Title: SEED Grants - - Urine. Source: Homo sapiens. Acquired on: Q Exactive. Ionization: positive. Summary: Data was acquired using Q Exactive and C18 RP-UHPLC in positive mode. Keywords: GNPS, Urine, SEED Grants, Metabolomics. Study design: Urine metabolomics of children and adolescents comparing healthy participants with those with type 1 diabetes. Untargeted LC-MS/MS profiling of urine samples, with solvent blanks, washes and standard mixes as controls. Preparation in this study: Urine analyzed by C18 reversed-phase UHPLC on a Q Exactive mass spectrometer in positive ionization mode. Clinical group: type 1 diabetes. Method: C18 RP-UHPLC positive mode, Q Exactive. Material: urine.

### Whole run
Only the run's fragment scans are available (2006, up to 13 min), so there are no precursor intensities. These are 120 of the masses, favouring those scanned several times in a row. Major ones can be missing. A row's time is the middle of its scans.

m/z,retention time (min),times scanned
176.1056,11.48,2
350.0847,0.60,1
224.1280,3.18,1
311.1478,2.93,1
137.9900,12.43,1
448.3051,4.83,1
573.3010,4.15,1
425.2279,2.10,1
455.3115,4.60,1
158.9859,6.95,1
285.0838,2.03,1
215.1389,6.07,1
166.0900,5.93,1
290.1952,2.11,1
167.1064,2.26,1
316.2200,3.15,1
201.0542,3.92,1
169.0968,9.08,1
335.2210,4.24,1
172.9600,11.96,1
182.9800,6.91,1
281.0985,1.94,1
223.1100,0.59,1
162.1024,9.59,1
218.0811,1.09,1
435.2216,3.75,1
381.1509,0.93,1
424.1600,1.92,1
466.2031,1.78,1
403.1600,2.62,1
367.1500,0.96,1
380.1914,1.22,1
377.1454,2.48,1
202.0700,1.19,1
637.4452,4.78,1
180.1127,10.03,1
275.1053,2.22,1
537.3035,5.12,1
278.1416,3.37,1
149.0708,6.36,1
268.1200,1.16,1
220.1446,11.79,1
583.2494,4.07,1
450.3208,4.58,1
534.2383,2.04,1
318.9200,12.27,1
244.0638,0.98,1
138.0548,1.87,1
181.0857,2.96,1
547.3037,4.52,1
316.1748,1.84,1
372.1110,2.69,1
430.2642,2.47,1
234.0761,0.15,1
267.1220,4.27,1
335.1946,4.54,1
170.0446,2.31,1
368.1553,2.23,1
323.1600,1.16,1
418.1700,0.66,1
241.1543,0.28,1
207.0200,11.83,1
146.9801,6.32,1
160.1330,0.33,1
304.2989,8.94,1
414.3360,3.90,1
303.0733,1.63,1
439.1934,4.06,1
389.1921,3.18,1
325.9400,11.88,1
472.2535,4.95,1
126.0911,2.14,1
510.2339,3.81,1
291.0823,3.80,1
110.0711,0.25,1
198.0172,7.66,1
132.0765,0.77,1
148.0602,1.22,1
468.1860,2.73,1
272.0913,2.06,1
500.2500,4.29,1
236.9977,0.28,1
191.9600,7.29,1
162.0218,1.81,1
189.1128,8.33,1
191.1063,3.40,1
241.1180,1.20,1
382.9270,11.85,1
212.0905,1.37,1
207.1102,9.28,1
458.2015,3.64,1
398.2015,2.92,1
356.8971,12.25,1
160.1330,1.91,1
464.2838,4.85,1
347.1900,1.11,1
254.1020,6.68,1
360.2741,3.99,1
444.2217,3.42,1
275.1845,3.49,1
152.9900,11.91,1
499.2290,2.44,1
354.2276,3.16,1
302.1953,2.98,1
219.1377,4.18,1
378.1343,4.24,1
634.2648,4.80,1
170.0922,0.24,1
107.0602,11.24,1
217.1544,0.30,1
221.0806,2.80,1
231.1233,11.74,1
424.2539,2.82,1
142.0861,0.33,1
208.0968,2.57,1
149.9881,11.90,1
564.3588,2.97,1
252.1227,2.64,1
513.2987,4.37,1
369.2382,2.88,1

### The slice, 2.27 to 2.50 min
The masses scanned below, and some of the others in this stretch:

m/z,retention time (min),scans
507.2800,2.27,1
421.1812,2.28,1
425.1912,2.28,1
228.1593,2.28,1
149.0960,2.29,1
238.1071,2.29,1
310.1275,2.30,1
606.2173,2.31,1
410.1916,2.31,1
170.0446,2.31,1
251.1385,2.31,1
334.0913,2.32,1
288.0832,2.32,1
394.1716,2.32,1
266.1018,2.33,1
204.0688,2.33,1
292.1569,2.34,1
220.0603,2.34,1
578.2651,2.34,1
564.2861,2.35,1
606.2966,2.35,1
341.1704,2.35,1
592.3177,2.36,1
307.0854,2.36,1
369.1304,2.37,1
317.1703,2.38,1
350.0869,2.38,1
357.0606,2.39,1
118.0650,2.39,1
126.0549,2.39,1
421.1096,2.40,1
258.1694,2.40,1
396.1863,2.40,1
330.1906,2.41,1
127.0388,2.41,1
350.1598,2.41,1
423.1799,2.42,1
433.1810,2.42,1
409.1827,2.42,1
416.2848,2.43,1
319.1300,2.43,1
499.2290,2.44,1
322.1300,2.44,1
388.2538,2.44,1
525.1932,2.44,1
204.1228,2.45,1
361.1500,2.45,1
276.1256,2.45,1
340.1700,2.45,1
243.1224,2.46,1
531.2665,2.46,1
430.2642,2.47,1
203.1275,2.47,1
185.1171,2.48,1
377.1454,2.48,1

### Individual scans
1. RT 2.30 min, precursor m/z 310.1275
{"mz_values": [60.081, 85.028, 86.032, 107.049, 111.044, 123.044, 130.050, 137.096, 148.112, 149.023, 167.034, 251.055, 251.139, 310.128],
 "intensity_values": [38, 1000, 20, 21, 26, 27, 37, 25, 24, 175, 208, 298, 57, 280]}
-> The ion is C15H20NO6+. (p = 0.94).
Peak assignments:
310.128 precursor
251.055 C12H11O6+
167.034 C8H7O4+
149.023 C8H5O3+
85.028 C4H5O2+

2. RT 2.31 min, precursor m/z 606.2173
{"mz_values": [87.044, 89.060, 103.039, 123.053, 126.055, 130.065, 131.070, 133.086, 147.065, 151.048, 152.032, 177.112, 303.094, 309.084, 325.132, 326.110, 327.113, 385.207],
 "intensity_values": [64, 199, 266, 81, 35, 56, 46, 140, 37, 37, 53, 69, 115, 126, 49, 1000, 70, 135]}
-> By mass alone: 133.086 C6H13O3+, 130.065 C9H8N+, 103.039 C4H7O3+, 89.060 C4H9O2+, 87.044 C4H7O2+. Often a marker: 89.060 (polyethylene glycol unit); isomers are possible.

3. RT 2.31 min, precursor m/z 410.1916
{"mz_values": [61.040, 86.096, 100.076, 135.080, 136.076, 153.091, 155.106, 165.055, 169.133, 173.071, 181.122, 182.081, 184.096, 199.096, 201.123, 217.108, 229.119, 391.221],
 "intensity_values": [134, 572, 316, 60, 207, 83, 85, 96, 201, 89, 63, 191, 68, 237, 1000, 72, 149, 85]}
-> Candidate ion formulas, none certain: C19H28N3O7+ 0.52. Top candidate: [M+H]+ of C19H27N3O7. If C19H28N3O7+: fragment formulas: 229.119 C10H17N2O4+, 217.108 C10H17O5+, 201.123 C9H17N2O3+, 199.096 C10H15O4+, 184.096 C9H14NO3+, 182.081 C9H12NO3+, 181.122 C11H17O2+, 173.071 C10H9N2O+, 169.133 C9H17N2O+, 165.055 C9H9O3+, 155.106 C9H15O2+, 153.091 C9H13O2+, 136.076 C8H10NO+, 135.080 C9H11O+, 100.076 C5H10NO+, 86.096 C5H12N+.

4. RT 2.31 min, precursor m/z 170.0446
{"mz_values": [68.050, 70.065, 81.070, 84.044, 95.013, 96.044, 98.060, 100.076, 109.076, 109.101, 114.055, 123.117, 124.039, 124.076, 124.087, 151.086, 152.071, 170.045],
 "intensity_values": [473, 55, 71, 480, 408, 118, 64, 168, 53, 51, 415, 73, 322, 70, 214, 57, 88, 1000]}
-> Likely formula C7H7NO4 ([M+H]+, ion C7H8NO4+). (p = 0.77).
Ranked candidates for C7H7NO4 [M+H]+:
N-(2-furoyl)glycine, O=C(O)CNC(=O)c1ccco1: 14%
other: 86%
Peak assignments:
170.045 precursor
124.039 C6H6NO2+
114.055 C5H8NO2+
98.060 C5H8NO+
96.044 C5H6NO+
95.013 C5H3O2+
84.044 C4H6NO+
70.065 C4H8N+
68.050 C4H6N+

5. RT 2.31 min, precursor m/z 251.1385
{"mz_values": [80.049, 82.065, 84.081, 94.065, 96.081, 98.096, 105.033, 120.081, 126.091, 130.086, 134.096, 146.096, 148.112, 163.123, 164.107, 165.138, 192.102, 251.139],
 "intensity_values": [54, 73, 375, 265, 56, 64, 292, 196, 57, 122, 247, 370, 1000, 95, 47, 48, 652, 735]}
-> The ion is C13H19N2O3+. (p = 0.96).
Peak assignments:
251.139 precursor
192.102 C11H14NO2+
165.138 C10H17N2+
164.107 C10H14NO+
163.123 C10H15N2+
148.112 C10H14N+
146.096 C10H12N+
134.096 C9H12N+
130.086 C6H12NO2+
126.091 C7H12NO+
120.081 C8H10N+
105.033 C7H5O+
98.096 C6H12N+
96.081 C6H10N+
94.065 C6H8N+
84.081 C5H10N+
82.065 C5H8N+
80.049 C5H6N+

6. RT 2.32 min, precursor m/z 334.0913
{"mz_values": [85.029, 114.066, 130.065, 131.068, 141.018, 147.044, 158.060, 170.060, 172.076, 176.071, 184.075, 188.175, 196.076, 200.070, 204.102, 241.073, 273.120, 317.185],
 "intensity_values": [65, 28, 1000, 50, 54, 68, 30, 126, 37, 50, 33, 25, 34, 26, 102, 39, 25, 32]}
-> The ion is C16H16NO7+. (p = 0.98).
Ranked candidates for C16H17NO8 [M+H-H2O]+:
Indolylacetylglucuronide, O=C(Cc1c[nH]c2ccccc12)OC1OC(C(=O)O)C(O)C(O)C1O: 20%
other: 80%
Peak assignments:
204.102 C12H14NO2+
176.071 C10H10NO2+
170.060 C11H8NO+
147.044 C9H7O2+
141.018 C6H5O4+
130.065 C9H8N+
85.029 C4H5O2+

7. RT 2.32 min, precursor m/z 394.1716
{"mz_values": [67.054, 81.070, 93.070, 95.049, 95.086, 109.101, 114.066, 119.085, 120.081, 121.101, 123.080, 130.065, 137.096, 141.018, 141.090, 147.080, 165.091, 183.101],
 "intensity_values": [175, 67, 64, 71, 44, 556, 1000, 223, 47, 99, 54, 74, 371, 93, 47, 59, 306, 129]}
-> Likely formula C16H24O10 ([M+NH4]+, ion C16H28NO10+). (p = 0.96).
Peak assignments:
183.101 C10H15O3+
165.091 C10H13O2+
147.080 C10H11O+
141.090 C8H13O2+
141.018 C6H5O4+
137.096 C9H13O+
123.080 C8H11O+
121.101 C9H13+
119.085 C9H11+
109.101 C8H13+
95.086 C7H11+
95.049 C6H7O+
93.070 C7H9+
81.070 C6H9+
67.054 C5H7+

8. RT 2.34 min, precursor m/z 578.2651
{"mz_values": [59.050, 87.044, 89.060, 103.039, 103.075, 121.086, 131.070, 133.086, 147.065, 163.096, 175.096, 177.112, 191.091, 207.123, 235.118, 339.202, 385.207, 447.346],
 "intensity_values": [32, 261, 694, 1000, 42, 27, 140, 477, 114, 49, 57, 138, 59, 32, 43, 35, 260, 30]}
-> Likely formula C22H40O16 ([M+NH4]+, ion C22H44NO16+). (p = 0.99). Class: Organooxygen compounds.
Ranked candidates for C22H40O16 [M+NH4]+:
O=C(COCCOCCOCCOCCOCCOCCOCCO)OC1OC(C(=O)O)C(O)C(O)C1O (in silico): 14%
other: 86%
Peak assignments:
385.207 C16H33O10+
235.118 C10H19O6+
191.091 C8H15O5+
177.112 C8H17O4+
175.096 C8H15O4+
163.096 C7H15O4+
147.065 C6H11O4+
133.086 C6H13O3+
131.070 C6H11O3+
103.075 C5H11O2+
103.039 C4H7O3+
89.060 C4H9O2+
87.044 C4H7O2+

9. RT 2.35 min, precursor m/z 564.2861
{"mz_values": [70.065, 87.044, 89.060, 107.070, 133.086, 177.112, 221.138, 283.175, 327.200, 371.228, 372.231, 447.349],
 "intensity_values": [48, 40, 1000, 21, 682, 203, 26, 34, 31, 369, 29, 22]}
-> Likely formula C22H42O15 ([M+NH4]+, ion C22H46NO15+). (p = 0.99). Class: Organooxygen compounds.
Ranked candidates for C22H42O15 [M+NH4]+:
O=C(O)C1OC(OCCOCCOCCOCCOCCOCCOCCOCCO)C(O)C(O)C1O (in silico): 16%
other: 84%
Peak assignments:
371.228 C16H35O9+
177.112 C8H17O4+
133.086 C6H13O3+
89.060 C4H9O2+

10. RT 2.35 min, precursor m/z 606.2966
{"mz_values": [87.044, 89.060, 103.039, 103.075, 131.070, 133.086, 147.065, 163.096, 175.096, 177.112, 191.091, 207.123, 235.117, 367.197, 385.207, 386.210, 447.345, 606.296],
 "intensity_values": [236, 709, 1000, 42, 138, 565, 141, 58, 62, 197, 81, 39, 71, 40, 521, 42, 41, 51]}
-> Candidate ion formulas, none certain: C24H48NO16+ 0.56. Top candidate: [M+NH4]+ of C24H44O16. If C24H48NO16+: assigned ions: 385.207 C16H33O10+, 367.197 C16H31O9+, 235.117 C10H19O6+, 191.091 C8H15O5+, 177.112 C8H17O4+, 175.096 C8H15O4+, 163.096 C7H15O4+, 147.065 C6H11O4+, 133.086 C6H13O3+, 131.070 C6H11O3+, 103.075 C5H11O2+, 103.039 C4H7O3+, 89.060 C4H9O2+, 87.044 C4H7O2+.

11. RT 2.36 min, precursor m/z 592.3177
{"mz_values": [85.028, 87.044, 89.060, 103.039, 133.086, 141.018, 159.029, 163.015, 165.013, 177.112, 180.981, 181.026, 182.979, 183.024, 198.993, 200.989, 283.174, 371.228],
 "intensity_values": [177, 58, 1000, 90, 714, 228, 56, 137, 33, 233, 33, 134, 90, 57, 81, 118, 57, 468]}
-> Tentative composition C24H50NO15+. (p = 0.64).
Peak assignments:
371.228 C16H35O9+
283.174 C12H27O7+
177.112 C8H17O4+
159.029 C6H7O5+
141.018 C6H5O4+
133.086 C6H13O3+
103.039 C4H7O3+
89.060 C4H9O2+
87.044 C4H7O2+
85.028 C4H5O2+

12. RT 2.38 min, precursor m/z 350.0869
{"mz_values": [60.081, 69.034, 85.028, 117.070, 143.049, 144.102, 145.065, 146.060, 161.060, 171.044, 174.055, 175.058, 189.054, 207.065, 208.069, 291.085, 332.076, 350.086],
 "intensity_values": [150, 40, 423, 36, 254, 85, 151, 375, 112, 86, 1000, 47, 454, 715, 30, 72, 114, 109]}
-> Likely formula C16H15NO8 ([M+H]+, ion C16H16NO8+). This scan alone may not settle the call. (p = 0.88).
Peak assignments:
350.086 precursor
332.076 C16H14NO7+
291.085 C15H15O6+
207.065 C11H11O4+
189.054 C11H9O3+
174.055 C10H8NO2+
171.044 C11H7O2+
161.060 C10H9O2+
146.060 C9H8NO+
145.065 C10H9O+
143.049 C10H7O+
85.028 C4H5O2+

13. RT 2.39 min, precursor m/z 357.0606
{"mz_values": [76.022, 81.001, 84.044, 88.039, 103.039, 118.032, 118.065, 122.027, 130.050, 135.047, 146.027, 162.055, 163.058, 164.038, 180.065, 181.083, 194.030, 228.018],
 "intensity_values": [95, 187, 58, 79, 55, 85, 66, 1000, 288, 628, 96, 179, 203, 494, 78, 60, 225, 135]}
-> Likely formula C11H20N2O5S3 ([M+H]+, ion C11H21N2O5S3+). (p = 0.96). Class: Carboxylic acids and derivatives.
Ranked candidates for C11H20N2O5S3 [M+H]+:
CC(=O)NC(CSC(=S)NCCCCS(C)(=O)=O)C(=O)O (in silico): 16%
other: 84%
Peak assignments:
228.018 C6H14NO2S3+
194.030 C6H12NO2S2+
181.083 C6H17N2S2+
180.065 C9H10NO3+
164.038 C5H10NO3S+
163.058 C10H11S+
162.055 C9H8NO2+
146.027 C5H8NO2S+
135.047 C5H11O2S+
130.050 C5H8NO3+
122.027 C3H8NO2S+
118.065 C8H8N+
118.032 C4H8NOS+
103.039 C4H7O3+
88.039 C3H6NO2+
84.044 C4H6NO+
81.001 CH5O2S+
76.022 C2H6NS+

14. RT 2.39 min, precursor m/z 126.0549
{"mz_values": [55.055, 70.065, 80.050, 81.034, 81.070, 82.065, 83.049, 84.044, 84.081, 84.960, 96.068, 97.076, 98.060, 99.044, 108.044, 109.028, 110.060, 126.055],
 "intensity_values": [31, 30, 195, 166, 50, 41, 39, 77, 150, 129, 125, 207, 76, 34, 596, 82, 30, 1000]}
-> Likely formula C6H7NO2 ([M+H]+, ion C6H8NO2+). (p = 0.87).
Peak assignments:
126.055 precursor
109.028 C6H5O2+
108.044 C6H6NO+
99.044 C5H7O2+
98.060 C5H8NO+
84.044 C4H6NO+
83.049 C5H7O+
82.065 C5H8N+
81.034 C5H5O+
80.050 C5H6N+
70.065 C4H8N+
55.055 C4H7+

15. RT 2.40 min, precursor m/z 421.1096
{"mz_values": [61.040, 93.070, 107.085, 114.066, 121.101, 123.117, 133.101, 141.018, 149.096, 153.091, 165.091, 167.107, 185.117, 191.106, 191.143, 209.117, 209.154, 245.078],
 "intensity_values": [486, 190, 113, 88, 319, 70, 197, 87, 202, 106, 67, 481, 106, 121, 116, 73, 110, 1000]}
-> Elutes with scan 7, and the two masses fit one molecule, C16H24O10, as [M+NH4]+ there and [M+2Na-H]+ here. Without that clue: Likely formula C18H22O10 ([M+Na]+, ion C18H22NaO10+). This scan alone may not settle the call. (p = 0.72).
Peak assignments:
245.078 C12H14NaO4+
209.117 C12H17O3+
191.143 C13H19O+
191.106 C12H15O2+
185.117 C10H17O3+
167.107 C10H15O2+
165.091 C10H13O2+
153.091 C9H13O2+
149.096 C10H13O+
141.018 C6H5O4+
133.101 C10H13+
123.117 C9H15+
121.101 C9H13+
107.085 C8H11+
93.070 C7H9+

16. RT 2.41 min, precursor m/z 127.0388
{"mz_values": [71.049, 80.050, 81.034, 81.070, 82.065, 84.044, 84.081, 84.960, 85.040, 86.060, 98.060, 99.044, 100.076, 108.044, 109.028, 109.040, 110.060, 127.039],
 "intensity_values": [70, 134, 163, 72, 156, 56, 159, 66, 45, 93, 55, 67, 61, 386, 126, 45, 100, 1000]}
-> Neutral losses: H2O to 109.028, CO to 99.044, CH2O2 to 81.034. By mass alone: 109.028 C6H5O2+, 99.044 C5H7O2+, 85.040 C3H5N2O+, 81.034 C5H5O+, 71.049 C4H7O+.

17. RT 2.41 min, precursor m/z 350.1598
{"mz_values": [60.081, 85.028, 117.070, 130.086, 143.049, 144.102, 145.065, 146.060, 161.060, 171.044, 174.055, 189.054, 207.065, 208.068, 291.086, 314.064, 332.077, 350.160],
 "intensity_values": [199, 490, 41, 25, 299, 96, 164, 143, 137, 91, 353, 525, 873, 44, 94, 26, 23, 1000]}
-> Likely formula C18H23NO6 ([M+H]+, ion C18H24NO6+). (p = 0.75).
Peak assignments:
350.160 precursor
291.086 C15H15O6+
207.065 C11H11O4+
189.054 C11H9O3+
174.055 C10H8NO2+
171.044 C11H7O2+
161.060 C10H9O2+
146.060 C9H8NO+
145.065 C10H9O+
144.102 C7H14NO2+
143.049 C10H7O+
117.070 C9H9+
85.028 C4H5O2+
60.081 C3H10N+

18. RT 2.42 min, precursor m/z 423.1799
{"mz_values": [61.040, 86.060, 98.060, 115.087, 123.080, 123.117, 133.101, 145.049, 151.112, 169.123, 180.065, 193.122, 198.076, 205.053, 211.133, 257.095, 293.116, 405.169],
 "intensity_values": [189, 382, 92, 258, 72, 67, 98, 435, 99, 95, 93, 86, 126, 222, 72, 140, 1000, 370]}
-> [M+H]+ of C17H30N2O8S; best candidate, uncertain: CC(C)(CO)C(O)C(=O)NCCC(=O)NCCSC(=O)CC(O)CCC(=O)O. This scan alone may not settle the call. (p = 0.54).
Ranked candidates for C17H30N2O8S [M+H]+:
CC(C)(CO)C(O)C(=O)NCCC(=O)NCCSC(=O)CC(O)CCC(=O)O: 54%
other: 46%
Peak assignments:
405.169 C17H29N2O7S+
293.116 C11H21N2O5S+
257.095 C11H17N2O3S+
211.133 C12H19O3+
205.053 C8H13O4S+
198.076 C9H12NO4+
193.122 C12H17O2+
180.065 C9H10NO3+
169.123 C10H17O2+
151.112 C10H15O+
145.049 C6H9O4+
133.101 C10H13+
123.117 C9H15+
123.080 C8H11O+
115.087 C5H11N2O+
98.060 C5H8NO+
86.060 C4H8NO+

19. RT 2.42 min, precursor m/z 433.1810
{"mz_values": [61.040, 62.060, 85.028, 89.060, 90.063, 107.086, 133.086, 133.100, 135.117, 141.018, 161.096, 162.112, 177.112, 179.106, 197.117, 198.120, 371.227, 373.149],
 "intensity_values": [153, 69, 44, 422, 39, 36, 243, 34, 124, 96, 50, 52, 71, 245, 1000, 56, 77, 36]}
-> Candidate ion formulas, none certain: C18H29N2O10+ 0.73. If C18H29N2O10+: assigned ions: 197.117 C11H17O3+, 179.106 C11H15O2+, 177.112 C8H17O4+, 162.112 C7H16NO3+, 161.096 C11H13O+, 141.018 C6H5O4+, 135.117 C10H15+, 133.086 C6H13O3+, 89.060 C4H9O2+, 85.028 C4H5O2+, 62.060 C2H8NO+.

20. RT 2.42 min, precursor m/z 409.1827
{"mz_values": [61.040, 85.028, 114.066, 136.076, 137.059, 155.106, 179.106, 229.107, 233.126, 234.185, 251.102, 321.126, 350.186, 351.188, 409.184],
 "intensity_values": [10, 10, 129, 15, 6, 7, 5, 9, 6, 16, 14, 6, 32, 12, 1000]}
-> By mass alone: 155.106 C9H15O2+, 136.076 C8H10NO+, 114.066 C4H8N3O+, 85.028 C4H5O2+.

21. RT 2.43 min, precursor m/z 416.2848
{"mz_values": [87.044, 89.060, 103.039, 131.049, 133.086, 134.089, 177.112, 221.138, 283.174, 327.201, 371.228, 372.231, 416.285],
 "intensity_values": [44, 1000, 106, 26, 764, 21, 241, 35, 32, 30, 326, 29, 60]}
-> Likely formula C18H38O9 ([M+NH4]+, ion C18H42NO9+). (p = 0.84). Class: Organooxygen compounds.
Ranked candidates for C18H38O9 [M+NH4]+:
3,6,9,12,15,18,21,24-octaoxahexacosan-1-ol, CCOCCOCCOCCOCCOCCOCCOCCOCCO: 41%
other: 59%
Peak assignments:
416.285 precursor
371.228 C16H35O9+
177.112 C8H17O4+
133.086 C6H13O3+
103.039 C4H7O3+
89.060 C4H9O2+
87.044 C4H7O2+

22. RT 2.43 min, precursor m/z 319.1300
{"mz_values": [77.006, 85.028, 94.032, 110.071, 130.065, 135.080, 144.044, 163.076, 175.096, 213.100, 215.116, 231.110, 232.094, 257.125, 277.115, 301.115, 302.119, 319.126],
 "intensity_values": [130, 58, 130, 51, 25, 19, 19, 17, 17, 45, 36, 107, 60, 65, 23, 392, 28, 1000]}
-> By mass alone: 130.065 C9H8N+, 110.071 C5H8N3+, 85.028 C4H5O2+.

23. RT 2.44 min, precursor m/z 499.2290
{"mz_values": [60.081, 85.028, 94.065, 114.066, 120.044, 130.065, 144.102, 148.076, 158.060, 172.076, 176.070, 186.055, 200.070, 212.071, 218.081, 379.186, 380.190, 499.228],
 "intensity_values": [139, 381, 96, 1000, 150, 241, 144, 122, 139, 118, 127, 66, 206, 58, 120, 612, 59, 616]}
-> Likely formula C23H34N2O10 ([M+H]+, ion C23H35N2O10+). (p = 0.82).
Ranked candidates for C23H34N2O10 [M+H]+:
C[N+](C)(C)CC(CC(=O)[O-])OC(=O)CCC(=O)c1ccccc1NC1OC(CO)C(O)C(O)C1O (in silico): 15%
other: 85%
Peak assignments:
499.228 precursor
379.186 C19H27N2O6+
218.081 C12H12NO3+
212.071 C13H10NO2+
200.070 C12H10NO2+
186.055 C11H8NO2+
176.070 C10H10NO2+
172.076 C11H10NO+
158.060 C10H8NO+
148.076 C9H10NO+
144.102 C7H14NO2+
130.065 C9H8N+
120.044 C7H6NO+
94.065 C6H8N+
85.028 C4H5O2+
60.081 C3H10N+

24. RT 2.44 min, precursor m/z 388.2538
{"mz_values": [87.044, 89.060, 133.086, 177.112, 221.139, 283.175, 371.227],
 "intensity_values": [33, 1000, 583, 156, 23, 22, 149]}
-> C16H34O9, seen as [M+NH4]+; assigned to Octaethylene glycol, OCCOCCOCCOCCOCCOCCOCCOCCO. (p = 0.90). Class: Organooxygen compounds.
Ranked candidates for C16H34O9 [M+NH4]+:
Octaethylene glycol, OCCOCCOCCOCCOCCOCCOCCOCCO: 90%
other: 10%
Peak assignments:
371.227 C16H35O9+
177.112 C8H17O4+ (*CCOCCOCCOCCO)
133.086 C6H13O3+ (*CCOCCOCCO)
89.060 C4H9O2+ (*CCOCCO)

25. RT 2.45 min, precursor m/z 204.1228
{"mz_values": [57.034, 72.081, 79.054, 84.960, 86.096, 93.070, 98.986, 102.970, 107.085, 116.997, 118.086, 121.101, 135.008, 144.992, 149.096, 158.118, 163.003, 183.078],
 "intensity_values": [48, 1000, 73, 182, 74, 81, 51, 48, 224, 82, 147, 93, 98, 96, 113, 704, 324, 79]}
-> The ion is C9H18NO4+. (p = 1.00). Class: Carboxylic acids and derivatives.
Peak assignments:
158.118 C8H16NO2+
118.086 C5H12NO2+
107.085 C8H11+
93.070 C7H9+
86.096 C5H12N+
79.054 C6H7+
72.081 C4H10N+
57.034 C3H5O+

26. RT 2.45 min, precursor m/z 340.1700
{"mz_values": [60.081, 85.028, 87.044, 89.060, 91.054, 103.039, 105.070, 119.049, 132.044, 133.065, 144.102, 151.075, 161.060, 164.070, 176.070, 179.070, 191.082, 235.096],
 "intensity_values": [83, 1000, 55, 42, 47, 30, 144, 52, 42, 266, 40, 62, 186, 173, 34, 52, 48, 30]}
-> By mass alone: 151.075 C9H11O2+, 105.070 C8H9+, 87.044 C4H7O2+, 85.028 C4H5O2+, 60.081 C3H10N+. Often a marker: 85.028 (the acylcarnitine marker); isomers are possible. Candidate ion formulas, none certain: C12H26N3O8+ 0.08.

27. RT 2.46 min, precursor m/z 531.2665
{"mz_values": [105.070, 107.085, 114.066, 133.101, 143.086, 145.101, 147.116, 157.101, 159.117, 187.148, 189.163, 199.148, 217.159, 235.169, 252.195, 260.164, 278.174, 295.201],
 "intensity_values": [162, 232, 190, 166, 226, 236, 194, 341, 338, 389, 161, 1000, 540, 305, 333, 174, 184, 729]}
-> By mass alone: 159.117 C12H15+, 157.101 C12H13+, 147.116 C11H15+, 145.101 C11H13+, 143.086 C11H11+, 133.101 C10H13+, 114.066 C4H8N3O+, 107.085 C8H11+, 105.070 C8H9+.

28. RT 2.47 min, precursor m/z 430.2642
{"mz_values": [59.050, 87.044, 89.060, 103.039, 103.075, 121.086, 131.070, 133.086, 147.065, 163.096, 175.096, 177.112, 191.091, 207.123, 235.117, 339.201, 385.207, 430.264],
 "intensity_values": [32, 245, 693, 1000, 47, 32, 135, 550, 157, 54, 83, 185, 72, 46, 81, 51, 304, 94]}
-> Likely formula C18H36O10 ([M+NH4]+, ion C18H40NO10+). (p = 0.94).
Ranked candidates for C18H36O10 [M+NH4]+:
CCOC(=O)COCCOCCOCCOCCOCCOCCOCCO: 35%
COC(=O)CCOCCOCCOCCOCCOCCOCCOCCO: 13%
other: 52%
Peak assignments:
430.264 precursor
385.207 C16H33O10+
339.201 C15H31O8+
235.117 C10H19O6+
207.123 C9H19O5+
191.091 C8H15O5+
177.112 C8H17O4+
175.096 C8H15O4+
163.096 C7H15O4+
147.065 C6H11O4+
133.086 C6H13O3+
131.070 C6H11O3+
103.075 C5H11O2+
103.039 C4H7O3+
89.060 C4H9O2+
87.044 C4H7O2+

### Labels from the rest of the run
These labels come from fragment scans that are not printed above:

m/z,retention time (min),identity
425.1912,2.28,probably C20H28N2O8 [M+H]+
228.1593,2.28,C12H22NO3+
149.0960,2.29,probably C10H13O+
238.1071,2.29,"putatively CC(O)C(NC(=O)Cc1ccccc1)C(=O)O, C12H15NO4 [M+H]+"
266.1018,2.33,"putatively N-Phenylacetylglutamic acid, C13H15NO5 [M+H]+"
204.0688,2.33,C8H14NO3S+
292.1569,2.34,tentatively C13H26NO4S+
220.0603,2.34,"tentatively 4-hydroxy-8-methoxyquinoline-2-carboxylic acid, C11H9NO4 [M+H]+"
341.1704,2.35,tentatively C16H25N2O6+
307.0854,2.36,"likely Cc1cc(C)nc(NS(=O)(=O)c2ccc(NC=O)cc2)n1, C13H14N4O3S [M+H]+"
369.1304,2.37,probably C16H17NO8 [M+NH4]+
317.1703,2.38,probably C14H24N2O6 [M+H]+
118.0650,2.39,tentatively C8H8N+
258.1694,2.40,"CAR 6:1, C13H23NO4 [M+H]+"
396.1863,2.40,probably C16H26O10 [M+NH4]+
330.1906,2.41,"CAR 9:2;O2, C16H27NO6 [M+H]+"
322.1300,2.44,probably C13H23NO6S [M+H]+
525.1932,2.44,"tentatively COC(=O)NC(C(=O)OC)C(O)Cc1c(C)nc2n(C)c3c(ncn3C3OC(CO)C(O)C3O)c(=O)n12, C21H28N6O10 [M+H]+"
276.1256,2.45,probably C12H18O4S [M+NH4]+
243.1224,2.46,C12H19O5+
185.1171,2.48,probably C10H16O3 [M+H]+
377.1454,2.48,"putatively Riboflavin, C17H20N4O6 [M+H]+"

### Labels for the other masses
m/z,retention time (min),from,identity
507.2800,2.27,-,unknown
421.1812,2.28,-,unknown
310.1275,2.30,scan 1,C15H20NO6+
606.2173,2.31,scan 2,unknown
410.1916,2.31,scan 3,unknown
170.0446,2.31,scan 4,probably C7H7NO4 [M+H]+
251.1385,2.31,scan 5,C13H19N2O3+
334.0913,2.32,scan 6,C16H16NO7+
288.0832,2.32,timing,probably [M+Na]+ of the molecule that gives 266.1018 (putatively N-Phenylacetylglutamic acid)
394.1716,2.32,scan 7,probably C16H24O10 [M+NH4]+
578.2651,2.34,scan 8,probably C22H40O16 [M+NH4]+
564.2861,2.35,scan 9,probably C22H42O15 [M+NH4]+
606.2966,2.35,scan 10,unknown
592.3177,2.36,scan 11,tentatively C24H50NO15+
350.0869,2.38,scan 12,probably C16H15NO8 [M+H]+
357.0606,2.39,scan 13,probably C11H20N2O5S3 [M+H]+
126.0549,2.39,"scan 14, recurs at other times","probably C6H7NO2 [M+H]+ (perhaps background, or a peak's tail)"
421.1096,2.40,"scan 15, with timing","probably C18H22O10 [M+Na]+, though it may just be [M+2Na-H]+ of the molecule that gives 394.1716 (C16H24O10)"
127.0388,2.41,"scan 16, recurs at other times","unknown (perhaps background, or a peak's tail)"
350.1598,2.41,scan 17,probably C18H23NO6 [M+H]+
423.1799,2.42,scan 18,"tentatively CC(C)(CO)C(O)C(=O)NCCC(=O)NCCSC(=O)CC(O)CCC(=O)O, C17H30N2O8S [M+H]+"
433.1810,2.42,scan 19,unknown
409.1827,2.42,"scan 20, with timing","probably [M+K]+ of the molecule that gives 388.2538 (Octaethylene glycol), usually a lab contaminant"
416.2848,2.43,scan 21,"probably C18H38O9 [M+NH4]+, in a PEG-type series, so probably a contaminant"
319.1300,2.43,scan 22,unknown
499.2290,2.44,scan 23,probably C23H34N2O10 [M+H]+
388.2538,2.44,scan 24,"Octaethylene glycol, C16H34O9 [M+NH4]+, usually a lab contaminant"
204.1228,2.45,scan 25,C9H18NO4+
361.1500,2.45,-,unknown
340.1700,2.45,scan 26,unknown
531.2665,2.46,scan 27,unknown
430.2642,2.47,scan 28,probably C18H36O10 [M+NH4]+
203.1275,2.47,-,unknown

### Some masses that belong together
- At 2.33 min, 2 masses probably come from one molecule, putatively N-Phenylacetylglutamic acid (C13H15NO5): 266.1018 [M+H]+ and 288.0832 [M+Na]+.
- At 2.44 min, 2 masses probably come from one molecule, Octaethylene glycol (C16H34O9), usually a lab contaminant: 388.2538 [M+NH4]+ and 409.1827 [M+K]+.